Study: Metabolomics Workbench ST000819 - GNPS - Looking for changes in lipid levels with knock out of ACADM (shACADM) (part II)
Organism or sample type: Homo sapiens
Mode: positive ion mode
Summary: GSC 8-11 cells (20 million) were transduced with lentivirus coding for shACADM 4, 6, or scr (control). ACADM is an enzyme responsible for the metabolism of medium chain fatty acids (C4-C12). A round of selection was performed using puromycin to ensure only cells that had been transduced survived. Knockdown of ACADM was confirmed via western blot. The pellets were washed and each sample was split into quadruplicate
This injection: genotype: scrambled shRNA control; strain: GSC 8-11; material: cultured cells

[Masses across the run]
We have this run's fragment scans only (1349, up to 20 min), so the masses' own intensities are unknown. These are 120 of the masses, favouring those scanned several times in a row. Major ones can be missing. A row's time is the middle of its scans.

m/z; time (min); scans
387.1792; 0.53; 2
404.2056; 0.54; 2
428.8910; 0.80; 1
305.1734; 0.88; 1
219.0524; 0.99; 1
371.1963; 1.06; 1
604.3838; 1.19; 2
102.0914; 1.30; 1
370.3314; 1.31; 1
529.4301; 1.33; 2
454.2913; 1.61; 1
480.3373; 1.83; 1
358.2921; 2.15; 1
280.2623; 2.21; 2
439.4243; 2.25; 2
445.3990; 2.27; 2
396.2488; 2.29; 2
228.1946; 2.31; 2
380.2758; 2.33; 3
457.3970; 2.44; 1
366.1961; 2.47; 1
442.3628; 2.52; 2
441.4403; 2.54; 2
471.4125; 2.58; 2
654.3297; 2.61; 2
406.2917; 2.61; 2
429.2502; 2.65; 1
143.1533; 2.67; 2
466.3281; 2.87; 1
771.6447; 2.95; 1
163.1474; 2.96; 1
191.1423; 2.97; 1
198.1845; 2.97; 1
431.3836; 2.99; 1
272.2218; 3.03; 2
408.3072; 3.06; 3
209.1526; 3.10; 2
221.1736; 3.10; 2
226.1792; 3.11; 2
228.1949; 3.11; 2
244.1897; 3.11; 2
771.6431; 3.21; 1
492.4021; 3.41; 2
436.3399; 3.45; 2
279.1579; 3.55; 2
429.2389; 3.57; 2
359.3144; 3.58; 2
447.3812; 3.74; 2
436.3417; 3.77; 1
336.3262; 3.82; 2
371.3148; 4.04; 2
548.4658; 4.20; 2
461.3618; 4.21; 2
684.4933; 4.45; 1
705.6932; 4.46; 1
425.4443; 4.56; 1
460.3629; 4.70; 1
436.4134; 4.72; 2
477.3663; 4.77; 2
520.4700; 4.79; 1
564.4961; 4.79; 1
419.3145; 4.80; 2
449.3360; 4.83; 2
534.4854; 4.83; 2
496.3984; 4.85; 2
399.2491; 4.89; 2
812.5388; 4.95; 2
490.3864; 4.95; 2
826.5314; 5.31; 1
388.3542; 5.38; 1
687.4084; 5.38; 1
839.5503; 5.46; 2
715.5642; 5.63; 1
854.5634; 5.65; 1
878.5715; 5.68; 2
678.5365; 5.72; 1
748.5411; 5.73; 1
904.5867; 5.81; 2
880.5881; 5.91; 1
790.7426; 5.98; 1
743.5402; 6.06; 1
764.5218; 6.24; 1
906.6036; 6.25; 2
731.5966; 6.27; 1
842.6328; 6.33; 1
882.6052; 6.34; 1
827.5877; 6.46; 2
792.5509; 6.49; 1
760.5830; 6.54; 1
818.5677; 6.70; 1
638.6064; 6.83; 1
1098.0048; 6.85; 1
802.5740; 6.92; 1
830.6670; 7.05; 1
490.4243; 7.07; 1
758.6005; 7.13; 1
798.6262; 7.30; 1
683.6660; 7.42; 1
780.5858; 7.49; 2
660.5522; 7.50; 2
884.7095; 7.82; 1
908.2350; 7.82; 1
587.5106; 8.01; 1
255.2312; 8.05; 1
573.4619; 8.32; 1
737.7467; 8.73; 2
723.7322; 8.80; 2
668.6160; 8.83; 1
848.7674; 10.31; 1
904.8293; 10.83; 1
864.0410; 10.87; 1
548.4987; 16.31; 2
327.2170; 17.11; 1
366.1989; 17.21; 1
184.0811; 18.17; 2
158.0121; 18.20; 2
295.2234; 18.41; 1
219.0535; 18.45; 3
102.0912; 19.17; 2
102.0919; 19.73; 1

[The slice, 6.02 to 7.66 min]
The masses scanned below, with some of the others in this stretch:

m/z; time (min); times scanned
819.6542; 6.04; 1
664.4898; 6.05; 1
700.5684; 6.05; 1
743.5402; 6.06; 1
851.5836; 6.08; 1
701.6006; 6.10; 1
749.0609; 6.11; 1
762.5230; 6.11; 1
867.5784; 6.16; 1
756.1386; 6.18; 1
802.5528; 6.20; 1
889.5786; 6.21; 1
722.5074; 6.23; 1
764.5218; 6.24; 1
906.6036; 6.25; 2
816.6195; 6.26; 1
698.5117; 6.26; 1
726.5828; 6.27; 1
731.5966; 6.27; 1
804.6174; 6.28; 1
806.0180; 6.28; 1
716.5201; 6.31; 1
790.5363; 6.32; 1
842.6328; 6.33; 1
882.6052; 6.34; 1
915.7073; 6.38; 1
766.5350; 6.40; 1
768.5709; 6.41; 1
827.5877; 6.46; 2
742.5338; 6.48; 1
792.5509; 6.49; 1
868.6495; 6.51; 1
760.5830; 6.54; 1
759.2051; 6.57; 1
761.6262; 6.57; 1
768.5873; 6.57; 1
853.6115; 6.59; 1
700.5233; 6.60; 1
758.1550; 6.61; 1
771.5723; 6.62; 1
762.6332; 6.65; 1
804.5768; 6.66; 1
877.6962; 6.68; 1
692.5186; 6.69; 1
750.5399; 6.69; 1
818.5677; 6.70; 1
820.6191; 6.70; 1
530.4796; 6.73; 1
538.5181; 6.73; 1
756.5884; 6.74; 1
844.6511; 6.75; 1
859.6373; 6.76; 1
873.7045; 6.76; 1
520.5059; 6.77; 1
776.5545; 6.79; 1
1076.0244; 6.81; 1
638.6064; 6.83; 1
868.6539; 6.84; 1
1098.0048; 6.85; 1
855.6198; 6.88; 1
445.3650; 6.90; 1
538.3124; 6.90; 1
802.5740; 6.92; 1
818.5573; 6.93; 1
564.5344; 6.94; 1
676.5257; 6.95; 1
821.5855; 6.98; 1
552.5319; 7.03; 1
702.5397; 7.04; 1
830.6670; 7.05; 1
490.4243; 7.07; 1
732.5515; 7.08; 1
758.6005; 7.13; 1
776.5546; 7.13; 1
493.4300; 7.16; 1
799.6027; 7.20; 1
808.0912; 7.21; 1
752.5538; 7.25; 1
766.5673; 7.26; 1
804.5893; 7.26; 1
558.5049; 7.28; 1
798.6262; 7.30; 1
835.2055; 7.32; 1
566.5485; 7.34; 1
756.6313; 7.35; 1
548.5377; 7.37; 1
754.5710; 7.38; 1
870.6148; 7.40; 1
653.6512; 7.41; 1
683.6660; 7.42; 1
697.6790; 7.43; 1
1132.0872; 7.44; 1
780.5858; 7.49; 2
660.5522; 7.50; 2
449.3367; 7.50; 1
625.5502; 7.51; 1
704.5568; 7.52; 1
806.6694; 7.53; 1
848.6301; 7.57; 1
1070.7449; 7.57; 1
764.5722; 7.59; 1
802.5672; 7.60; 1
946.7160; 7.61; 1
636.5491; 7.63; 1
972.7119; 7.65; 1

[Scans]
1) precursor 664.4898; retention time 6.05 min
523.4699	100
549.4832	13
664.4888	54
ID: phosphatidylethanolamine; PE 30:0; C35H70NO8P; [M+H]+.
Annotated peaks: 523.4699: C33H63O4+ loss of C2H8NO4P | 664.4888: precursor

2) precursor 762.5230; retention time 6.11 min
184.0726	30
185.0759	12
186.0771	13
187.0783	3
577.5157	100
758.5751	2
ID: Level 3: PS 34:1 | C40H76NO10P | [M+H]+.
Annotated peaks: 577.5157: C37H69O4+ loss of C3H8NO6P

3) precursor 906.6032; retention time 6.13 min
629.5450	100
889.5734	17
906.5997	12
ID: Tentatively the lipid PI 38:3 (C47H85O13P, [M+NH4]+). Estimated probability 0.50.
Annotated peaks: 629.5450: C41H73O4+ | 889.5734: C47H86O13P+ loss of NH3 | 906.5997: precursor

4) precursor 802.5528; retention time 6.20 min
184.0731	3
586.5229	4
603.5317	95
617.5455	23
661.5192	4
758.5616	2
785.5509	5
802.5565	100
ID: Ion formula C43H81NO10P+; adduct and structure open. Estimated probability 1.00.
Annotated peaks: 603.5317: C39H71O4+ loss of C4H10NO6P | 617.5455: C40H73O4+ loss of C3H8NO6P | 802.5565: precursor

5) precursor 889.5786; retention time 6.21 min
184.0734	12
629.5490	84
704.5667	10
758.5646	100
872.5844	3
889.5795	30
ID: Comes out with scan 3, and the two masses fit one molecule, C47H85O13P, as [M+NH4]+ there and [M+H]+ here. That would make the ion C47H86O13P+.
Annotated peaks: 629.5490: C41H73O4+ | 889.5795: precursor

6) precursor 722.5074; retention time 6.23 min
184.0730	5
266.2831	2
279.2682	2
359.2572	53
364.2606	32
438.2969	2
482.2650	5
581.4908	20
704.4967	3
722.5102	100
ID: Ion formula C41H73NO7P+; adduct and structure open. Estimated probability 1.00. Likely class: Glycerophospholipids.
Annotated peaks: 184.0730: C5H15NO4P+ | 266.2831: C18H36N+ | 279.2682: C19H35O+ | 359.2572: C23H35O3+ | 482.2650: C25H41NO6P+ | 581.4908: C39H65O3+ loss of C2H8NO4P | 704.4967: C41H71NO6P+ loss of H2O | 722.5102: precursor

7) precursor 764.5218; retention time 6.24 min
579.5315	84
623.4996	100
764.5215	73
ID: PE 38:6, C43H74NO8P, [M+H]+; phosphatidylethanolamine by its class-specific fragments.
Annotated peaks: 579.5315: C37H71O4+ loss of C6H4NO4P | 764.5215: precursor

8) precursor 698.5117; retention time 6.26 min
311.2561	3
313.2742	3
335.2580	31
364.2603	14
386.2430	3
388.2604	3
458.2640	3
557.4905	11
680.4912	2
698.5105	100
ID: Ion C39H73NO7P+, likely [M+H]+ of C39H72NO7P; structure open. Estimated probability 0.97.
Annotated peaks: 311.2561: C19H35O3+ | 313.2742: C19H37O3+ | 335.2580: C21H35O3+ | 364.2603: C18H39NO4P+ | 386.2430: C20H37NO4P+ | 388.2604: C20H39NO4P+ | 458.2640: C23H41NO6P+ | 557.4905: C37H65O3+ loss of C2H8NO4P | 698.5105: precursor

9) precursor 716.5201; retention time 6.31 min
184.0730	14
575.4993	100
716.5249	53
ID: Ion formula C39H75NO8P+; adduct and structure open. Estimated probability 1.00.
Annotated peaks: 184.0730: C5H15NO4P+ | 575.4993: C37H67O4+ loss of C2H8NO4P | 716.5249: precursor

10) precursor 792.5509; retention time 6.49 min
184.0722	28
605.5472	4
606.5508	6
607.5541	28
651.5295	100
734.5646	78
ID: The ion is best explained as C45H79NO8P+.
Annotated peaks: 184.0722: C5H15NO4P+ | 605.5472: C39H73O4+ loss of C6H6NO4P

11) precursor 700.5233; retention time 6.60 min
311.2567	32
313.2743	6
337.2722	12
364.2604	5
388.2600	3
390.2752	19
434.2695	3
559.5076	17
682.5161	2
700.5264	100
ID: Ion C39H75NO7P+, likely [M+H]+ of C39H74NO7P; structure open. Estimated probability 0.94.
Annotated peaks: 311.2567: C19H35O3+ | 313.2743: C19H37O3+ | 337.2722: C21H37O3+ | 388.2600: C20H39NO4P+ | 390.2752: C20H41NO4P+ | 559.5076: C37H67O3+ loss of C2H8NO4P | 682.5161: C39H73NO6P+ loss of H2O | 700.5264: precursor

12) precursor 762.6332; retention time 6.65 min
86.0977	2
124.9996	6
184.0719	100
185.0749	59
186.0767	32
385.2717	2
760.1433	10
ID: Level 3: PC O-35:0 | C43H88NO7P | [M+H]+.
Annotated peaks: 124.9996: C2H6O4P+ | 184.0719: C5H15NO4P+

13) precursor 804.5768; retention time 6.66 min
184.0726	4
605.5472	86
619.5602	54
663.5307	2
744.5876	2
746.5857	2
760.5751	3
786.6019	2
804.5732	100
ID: phosphatidylserine; PS 37:1; C43H82NO10P; [M+H]+. Sum composition; the individual chains are not resolved.
Annotated peaks: 605.5472: C39H73O4+ loss of C4H10NO6P | 804.5732: precursor

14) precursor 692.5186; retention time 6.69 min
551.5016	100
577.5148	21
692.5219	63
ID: Ion C37H75NO8P+, likely [M+H]+ of C37H74NO8P; structure open. Estimated probability 0.92.
Annotated peaks: 551.5016: C35H67O4+ loss of C2H8NO4P | 692.5219: precursor

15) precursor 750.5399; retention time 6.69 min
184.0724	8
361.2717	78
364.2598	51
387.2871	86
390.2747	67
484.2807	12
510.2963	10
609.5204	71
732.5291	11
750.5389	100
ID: Ion formula C43H77NO7P+; adduct and structure open. Estimated probability 0.99.
Annotated peaks: 184.0724: C5H15NO4P+ | 361.2717: C23H37O3+ | 364.2598: C18H39NO4P+ | 387.2871: C25H39O3+ | 390.2747: C20H41NO4P+ | 484.2807: C25H43NO6P+ | 510.2963: C27H45NO6P+ | 732.5291: C43H75NO6P+ loss of H2O | 750.5389: precursor

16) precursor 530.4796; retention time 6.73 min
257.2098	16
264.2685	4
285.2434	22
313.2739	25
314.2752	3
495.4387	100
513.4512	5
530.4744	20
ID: Ion formula C31H64NO5+; adduct and structure open. Estimated probability 1.00.
Annotated peaks: 257.2098: C15H29O3+ | 264.2685: C18H34N+ | 285.2434: C20H31N+• | 313.2739: C19H37O3+ | 495.4387: C31H59O4+ loss of H2O + NH3 | 513.4512: C31H61O5+ loss of NH3 | 530.4744: precursor

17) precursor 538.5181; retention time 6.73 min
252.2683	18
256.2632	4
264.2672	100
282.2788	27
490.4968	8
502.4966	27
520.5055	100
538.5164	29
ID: [M+H]+ of Cer 18:1;O2/16:0, C34H67NO3 (rule-based lipid annotation).
Annotated peaks: 252.2683: C17H34N+ | 256.2632: C16H34NO+ | 264.2672: C18H34N+ | 282.2788: C18H36NO+ | 490.4968: C33H64NO+ loss of CH4O2 | 502.4966: C34H64NO+ loss of 2 H2O | 520.5055: C34H66NO2+ loss of H2O | 538.5164: precursor

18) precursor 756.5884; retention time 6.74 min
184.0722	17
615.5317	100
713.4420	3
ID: Best ion formula, uncertain: C43H83NO7P+. Estimated probability 0.68. Likely class: Glycerophospholipids.
Annotated peaks: 184.0722: C5H15NO4P+ | 615.5317: C40H71O4+

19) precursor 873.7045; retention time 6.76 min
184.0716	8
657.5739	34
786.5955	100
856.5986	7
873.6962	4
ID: Ion C49H98N2O8P+, likely [M+NH4]+ of C49H94NO8P; structure open. Estimated probability 0.82. Likely class: Glycerophospholipids.
Annotated peaks: 786.5955: C44H85NO8P+ loss of C5H13N | 873.6962: precursor

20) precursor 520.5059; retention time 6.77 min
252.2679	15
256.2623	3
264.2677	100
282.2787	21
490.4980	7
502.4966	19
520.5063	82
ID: Comes out with scan 17, and together they fit one molecule, C34H67NO3, as [M+H]+ there and [M+H-H2O]+ here. The ion is then C34H66NO2+.
Annotated peaks: 252.2679: C17H34N+ | 264.2677: C18H34N+ | 282.2787: C18H36NO+ | 490.4980: C33H64NO+ loss of CH2O | 502.4966: C34H64NO+ loss of H2O | 520.5063: precursor

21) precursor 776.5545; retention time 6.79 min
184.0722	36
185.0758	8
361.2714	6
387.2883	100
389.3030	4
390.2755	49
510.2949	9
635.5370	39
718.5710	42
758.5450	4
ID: Ion formula C45H79NO7P+; adduct and structure open. Estimated probability 0.99. Likely class: Glycerophospholipids.
Annotated peaks: 184.0722: C5H15NO4P+ | 361.2714: C23H37O3+ | 387.2883: C25H39O3+ | 390.2755: C20H41NO4P+ | 510.2949: C27H45NO6P+ | 635.5370: C43H71O3+ loss of C2H8NO4P | 758.5450: C45H77NO6P+ loss of H2O

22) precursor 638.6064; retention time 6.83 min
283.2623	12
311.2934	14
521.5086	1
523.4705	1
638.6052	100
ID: Best ion formula, uncertain: C40H80NO4+. Estimated probability 0.82.
Annotated peaks: 283.2623: C18H35O2+ | 311.2934: C20H39O2+ | 521.5086: C38H65+ | 523.4705: C33H63O4+ loss of C7H17N | 638.6052: precursor

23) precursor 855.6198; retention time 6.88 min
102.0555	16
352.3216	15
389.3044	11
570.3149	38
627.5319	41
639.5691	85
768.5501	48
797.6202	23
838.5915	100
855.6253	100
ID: Neutral losses: NH3 to 838.5915. By mass alone: 102.0555 C4H8NO2+. No confident formula. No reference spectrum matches.

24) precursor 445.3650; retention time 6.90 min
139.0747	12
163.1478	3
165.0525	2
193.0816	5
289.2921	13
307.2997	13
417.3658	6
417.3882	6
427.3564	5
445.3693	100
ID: Neutral losses: H2O to 427.3564. By mass alone: 163.1478 C12H19+. No confident formula. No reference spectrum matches.

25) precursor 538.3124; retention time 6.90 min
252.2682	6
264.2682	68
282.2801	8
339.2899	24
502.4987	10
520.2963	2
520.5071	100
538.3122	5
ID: Best ion formula, uncertain: C25H49NO9P+. This spectrum alone may not be enough to confirm it.

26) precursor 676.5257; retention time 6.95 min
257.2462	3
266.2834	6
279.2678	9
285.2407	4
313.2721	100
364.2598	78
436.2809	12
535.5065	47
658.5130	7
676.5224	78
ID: C37H74NO7P, [M+H]+: PE O-32:1 or an isomer (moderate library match).
Annotated peaks: 257.2462: C16H33O2+ | 266.2834: C18H36N+ | 285.2407: C17H33O3+ | 313.2721: C19H37O3+ | 364.2598: C18H39NO4P+ | 676.5224: precursor

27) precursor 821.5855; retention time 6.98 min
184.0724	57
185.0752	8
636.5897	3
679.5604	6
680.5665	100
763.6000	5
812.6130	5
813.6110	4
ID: Best ion formula, uncertain: C47H83NO8P+. What was isolated is the M+1 isotope of that ion. Estimated probability 0.51.

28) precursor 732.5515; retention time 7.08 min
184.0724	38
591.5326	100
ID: Ion formula C40H79NO8P+; adduct and structure open. Estimated probability 0.94.
Annotated peaks: 184.0724: C5H15NO4P+ | 591.5326: C38H71O4+ loss of C2H8NO4P

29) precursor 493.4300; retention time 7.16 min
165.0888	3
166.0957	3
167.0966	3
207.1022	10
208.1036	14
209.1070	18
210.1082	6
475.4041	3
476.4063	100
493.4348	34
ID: Candidate ion formulas, none certain: C25H57N4O5+, score 0.09. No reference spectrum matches.

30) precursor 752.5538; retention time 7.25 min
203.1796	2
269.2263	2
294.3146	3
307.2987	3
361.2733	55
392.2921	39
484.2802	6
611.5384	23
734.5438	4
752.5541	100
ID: Lipid PE O-38:5 (C43H78NO7P, [M+H]+); chains and positions are not fixed. Estimated probability 0.99.
Annotated peaks: 203.1796: C15H23+ | 294.3146: C20H40N+ | 307.2987: C21H39O+ | 361.2733: C23H37O3+ | 484.2802: C25H43NO6P+ | 611.5384: C41H71O3+ loss of C2H8NO4P | 734.5438: C43H77NO6P+ loss of H2O | 752.5541: precursor

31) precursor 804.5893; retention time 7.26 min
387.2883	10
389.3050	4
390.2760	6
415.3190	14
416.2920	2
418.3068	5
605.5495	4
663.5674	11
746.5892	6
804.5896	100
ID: Ion formula C47H83NO7P+; adduct and structure open. Estimated probability 0.97. Likely class: Glycerophospholipids.
Annotated peaks: 387.2883: C25H39O3+ | 389.3050: C25H41O3+ | 415.3190: C27H43O3+ | 418.3068: C22H45NO4P+ | 605.5495: C39H73O4+ loss of C8H10NO3P | 804.5896: precursor

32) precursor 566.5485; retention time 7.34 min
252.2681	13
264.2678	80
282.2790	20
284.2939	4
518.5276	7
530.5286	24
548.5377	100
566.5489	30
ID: Level 3: Cer 18:1;O2/18:0 | C36H71NO3 | [M+H]+.
Annotated peaks: 252.2681: C17H34N+ | 264.2678: C18H34N+ | 282.2790: C18H36NO+ | 518.5276: C35H68NO+ loss of CH4O2 | 530.5286: C36H68NO+ loss of 2 H2O | 548.5377: C36H70NO2+ loss of H2O | 566.5489: precursor

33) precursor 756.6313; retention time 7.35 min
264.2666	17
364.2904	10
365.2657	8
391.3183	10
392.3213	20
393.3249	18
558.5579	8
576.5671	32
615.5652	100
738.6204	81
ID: Ion formula C44H86NO8+; adduct and structure open. Estimated probability 0.99. Likely class: Sphingolipids.
Annotated peaks: 264.2666: C18H34N+ | 365.2657: C22H37O4+ | 391.3183: C25H43O3+ | 393.3249: C24H43NO3+• | 558.5579: C38H72NO+ loss of C6H14O7 | 576.5671: C38H74NO2+ loss of C6H12O6 | 738.6204: C44H84NO7+ loss of H2O

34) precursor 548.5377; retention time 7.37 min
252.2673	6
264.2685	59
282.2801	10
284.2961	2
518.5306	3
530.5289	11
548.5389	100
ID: Appears at about the same time as scan 32, and the two masses fit one molecule, C36H71NO3, as [M+H]+ there and [M+H-H2O]+ here. That would make the ion C36H70NO2+.
Annotated peaks: 252.2673: C17H34N+ | 264.2685: C18H34N+ | 282.2801: C18H36NO+ | 518.5306: C35H68NO+ loss of CH2O | 530.5289: C36H68NO+ loss of H2O | 548.5389: precursor

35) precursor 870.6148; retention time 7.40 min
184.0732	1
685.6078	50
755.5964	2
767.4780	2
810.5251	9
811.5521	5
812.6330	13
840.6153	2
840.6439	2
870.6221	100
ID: Lipid: PS 42:3 (C48H88NO10P, [M+H]+).
Annotated peaks: 685.6078: C45H81O4+ loss of C3H8NO6P | 870.6221: precursor

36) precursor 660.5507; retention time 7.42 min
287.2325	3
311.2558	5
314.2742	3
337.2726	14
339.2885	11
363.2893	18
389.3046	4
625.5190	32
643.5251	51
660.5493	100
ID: [M+NH4]+ of DG 38:5, C41H70O5 (rule-based lipid annotation). Sum composition; the individual chains are not resolved.
Annotated peaks: 311.2558: C19H35O3+ | 337.2726: C21H37O3+ | 339.2885: C21H39O3+ | 363.2893: C23H39O3+ | 389.3046: C25H41O3+ | 625.5190: C41H69O4+ loss of H2O + NH3 | 643.5251: C41H71O5+ loss of NH3 | 660.5493: precursor

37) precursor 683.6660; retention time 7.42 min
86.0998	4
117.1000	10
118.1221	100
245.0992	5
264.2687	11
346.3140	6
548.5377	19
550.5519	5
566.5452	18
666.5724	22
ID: By mass alone: 118.1221 C6H16NO+. Candidate ion formulas, none certain: C42H87N2O4+, score 0.19. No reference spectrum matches.

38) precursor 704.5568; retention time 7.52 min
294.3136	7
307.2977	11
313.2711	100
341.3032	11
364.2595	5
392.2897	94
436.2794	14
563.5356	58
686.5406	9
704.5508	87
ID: Tentative: PE O-34:1 (C39H78NO7P, [M+H]+). Sum composition; the individual chains are not resolved.
Annotated peaks: 307.2977: C21H39O+ | 313.2711: C19H37O3+ | 392.2897: C20H43NO4P+ | 563.5356: C37H71O3+ loss of C2H8NO4P | 704.5508: precursor

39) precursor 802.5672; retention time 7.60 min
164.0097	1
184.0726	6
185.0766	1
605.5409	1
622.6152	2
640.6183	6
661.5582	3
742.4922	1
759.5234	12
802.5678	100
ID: Lipid PE O-40:5 (C45H82NO7P, [M+Na]+); chains and positions are not fixed. This ion alone may not settle the call. Estimated probability 0.93.
Annotated peaks: 622.6152: C40H80NO3+ loss of C5H2NaO4P | 759.5234: C43H77NaO7P+ loss of C2H5N | 802.5678: precursor

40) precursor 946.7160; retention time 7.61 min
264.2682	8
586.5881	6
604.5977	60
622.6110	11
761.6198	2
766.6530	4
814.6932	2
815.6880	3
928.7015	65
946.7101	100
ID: Ion C52H100NO13+, likely [M+H]+ of C52H99NO13; structure open. Estimated probability 1.00.
Annotated peaks: 264.2682: C18H34N+ | 586.5881: C40H76NO+ | 604.5977: C40H78NO2+ | 622.6110: C40H80NO3+ | 766.6530: C46H88NO7+ loss of C6H12O6 | 928.7015: C52H98NO12+ loss of H2O | 946.7101: precursor

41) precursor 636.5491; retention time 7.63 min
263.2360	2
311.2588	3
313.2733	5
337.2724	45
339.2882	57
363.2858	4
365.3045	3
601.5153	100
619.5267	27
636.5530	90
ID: Ion C39H74NO5+, likely [M+NH4]+ of C39H70O5; structure open. Estimated probability 0.99. Likely class: Glycerolipids.
Annotated peaks: 313.2733: C19H37O3+ | 337.2724: C21H37O3+ | 339.2882: C21H39O3+ | 601.5153: C39H69O4+ loss of H2O + NH3 | 619.5267: C39H71O5+ loss of NH3 | 636.5530: precursor

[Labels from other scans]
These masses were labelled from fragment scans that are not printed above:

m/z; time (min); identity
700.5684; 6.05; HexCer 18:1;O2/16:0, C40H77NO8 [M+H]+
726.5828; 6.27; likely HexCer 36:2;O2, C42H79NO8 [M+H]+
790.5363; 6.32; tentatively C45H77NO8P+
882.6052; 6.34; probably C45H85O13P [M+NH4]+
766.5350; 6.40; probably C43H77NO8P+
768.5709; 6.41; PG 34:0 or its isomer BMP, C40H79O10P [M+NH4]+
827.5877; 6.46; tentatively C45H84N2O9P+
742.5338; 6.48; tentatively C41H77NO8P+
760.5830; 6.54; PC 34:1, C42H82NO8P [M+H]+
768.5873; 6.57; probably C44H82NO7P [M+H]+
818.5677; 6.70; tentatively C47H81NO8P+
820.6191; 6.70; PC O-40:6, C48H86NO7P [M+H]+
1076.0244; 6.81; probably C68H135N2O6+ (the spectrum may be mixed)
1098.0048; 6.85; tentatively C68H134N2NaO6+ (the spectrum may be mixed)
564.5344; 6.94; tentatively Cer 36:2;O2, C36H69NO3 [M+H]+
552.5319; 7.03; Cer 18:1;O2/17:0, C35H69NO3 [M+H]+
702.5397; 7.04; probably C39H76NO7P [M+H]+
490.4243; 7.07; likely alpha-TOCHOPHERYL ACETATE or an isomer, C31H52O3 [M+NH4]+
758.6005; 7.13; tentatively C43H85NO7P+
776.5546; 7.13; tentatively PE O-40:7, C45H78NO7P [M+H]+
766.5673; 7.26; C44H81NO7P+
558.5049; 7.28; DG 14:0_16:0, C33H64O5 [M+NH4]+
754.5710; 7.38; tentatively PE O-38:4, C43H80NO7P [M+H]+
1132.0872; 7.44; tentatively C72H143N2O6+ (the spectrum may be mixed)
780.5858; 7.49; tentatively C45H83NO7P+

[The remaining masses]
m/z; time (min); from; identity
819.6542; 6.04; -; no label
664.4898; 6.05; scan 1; PE 30:0, C35H70NO8P [M+H]+
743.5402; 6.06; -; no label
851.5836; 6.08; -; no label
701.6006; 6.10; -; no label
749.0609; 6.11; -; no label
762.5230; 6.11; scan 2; PS 34:1, C40H76NO10P [M+H]+
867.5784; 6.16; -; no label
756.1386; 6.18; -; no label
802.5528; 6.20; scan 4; C43H81NO10P+
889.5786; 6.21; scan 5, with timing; probably [M+H]+ of the molecule that gives 906.6036 (tentatively PI 38:3)
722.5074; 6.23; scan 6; C41H73NO7P+
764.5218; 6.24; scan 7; PE 38:6, C43H74NO8P [M+H]+
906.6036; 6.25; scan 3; tentatively PI 38:3, C47H85O13P [M+NH4]+
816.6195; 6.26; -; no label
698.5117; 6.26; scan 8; probably C39H72NO7P [M+H]+
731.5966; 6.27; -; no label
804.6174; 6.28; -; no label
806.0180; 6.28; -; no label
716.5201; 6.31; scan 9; C39H75NO8P+
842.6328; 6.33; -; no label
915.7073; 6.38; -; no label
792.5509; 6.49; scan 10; C45H79NO8P+
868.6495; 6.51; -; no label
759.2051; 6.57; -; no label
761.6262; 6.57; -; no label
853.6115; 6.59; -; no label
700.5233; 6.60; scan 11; probably C39H74NO7P [M+H]+
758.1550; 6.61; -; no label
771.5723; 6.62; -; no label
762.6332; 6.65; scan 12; PC O-35:0, C43H88NO7P [M+H]+
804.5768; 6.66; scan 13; PS 37:1, C43H82NO10P [M+H]+
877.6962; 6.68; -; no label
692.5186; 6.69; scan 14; probably C37H74NO8P [M+H]+
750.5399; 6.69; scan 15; C43H77NO7P+
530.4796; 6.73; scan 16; C31H64NO5+
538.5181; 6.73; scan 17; Cer 18:1;O2/16:0, C34H67NO3 [M+H]+
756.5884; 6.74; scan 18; tentatively C43H83NO7P+
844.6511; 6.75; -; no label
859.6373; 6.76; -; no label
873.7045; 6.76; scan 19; probably C49H94NO8P [M+NH4]+
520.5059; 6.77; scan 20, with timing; probably [M+H-H2O]+ of the molecule that gives 538.5181 (Cer 18:1;O2/16:0)
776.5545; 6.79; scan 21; C45H79NO7P+
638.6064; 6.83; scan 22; tentatively C40H80NO4+
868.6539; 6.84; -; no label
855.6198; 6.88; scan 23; no label
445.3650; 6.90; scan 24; no label
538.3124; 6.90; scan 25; tentatively C25H49NO9P+
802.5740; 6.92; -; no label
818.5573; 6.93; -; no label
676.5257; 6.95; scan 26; tentatively PE O-32:1 or an isomer, C37H74NO7P [M+H]+
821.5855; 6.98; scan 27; perhaps an isotope peak of C47H83NO8P+
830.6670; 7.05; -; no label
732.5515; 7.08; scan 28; C40H79NO8P+
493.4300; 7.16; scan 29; no label
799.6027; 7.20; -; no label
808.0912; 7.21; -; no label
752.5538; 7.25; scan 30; PE O-38:5, C43H78NO7P [M+H]+
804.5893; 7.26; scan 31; C47H83NO7P+
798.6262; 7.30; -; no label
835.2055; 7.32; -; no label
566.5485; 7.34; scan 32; Cer 18:1;O2/18:0, C36H71NO3 [M+H]+
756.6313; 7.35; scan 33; C44H86NO8+
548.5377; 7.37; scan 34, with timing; probably [M+H-H2O]+ of the molecule that gives 566.5485 (Cer 18:1;O2/18:0)
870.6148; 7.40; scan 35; PS 42:3, C48H88NO10P [M+H]+
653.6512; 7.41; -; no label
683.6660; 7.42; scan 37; no label
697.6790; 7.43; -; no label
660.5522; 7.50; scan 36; DG 38:5, C41H70O5 [M+NH4]+
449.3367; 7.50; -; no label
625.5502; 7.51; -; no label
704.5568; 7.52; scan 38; tentatively PE O-34:1 or an isomer, C39H78NO7P [M+H]+
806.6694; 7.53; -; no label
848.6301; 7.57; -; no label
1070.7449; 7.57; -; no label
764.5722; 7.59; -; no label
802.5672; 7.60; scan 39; likely PE O-40:5, C45H82NO7P [M+Na]+
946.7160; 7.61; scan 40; probably C52H99NO13 [M+H]+
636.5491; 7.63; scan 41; probably C39H70O5 [M+NH4]+
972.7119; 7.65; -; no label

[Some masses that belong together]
- At 6.25 min, 2 masses probably come from one molecule, tentatively PI 38:3 (C47H85O13P): 906.6036 [M+NH4]+ and 889.5786 [M+H]+.
- At 6.73 min, 2 masses probably come from one molecule, Cer 18:1;O2/16:0 (C34H67NO3): 538.5181 [M+H]+ and 520.5059 [M+H-H2O]+.
- At 7.34 min, 2 masses probably come from one molecule, Cer 18:1;O2/18:0 (C36H71NO3): 566.5485 [M+H]+ and 548.5377 [M+H-H2O]+.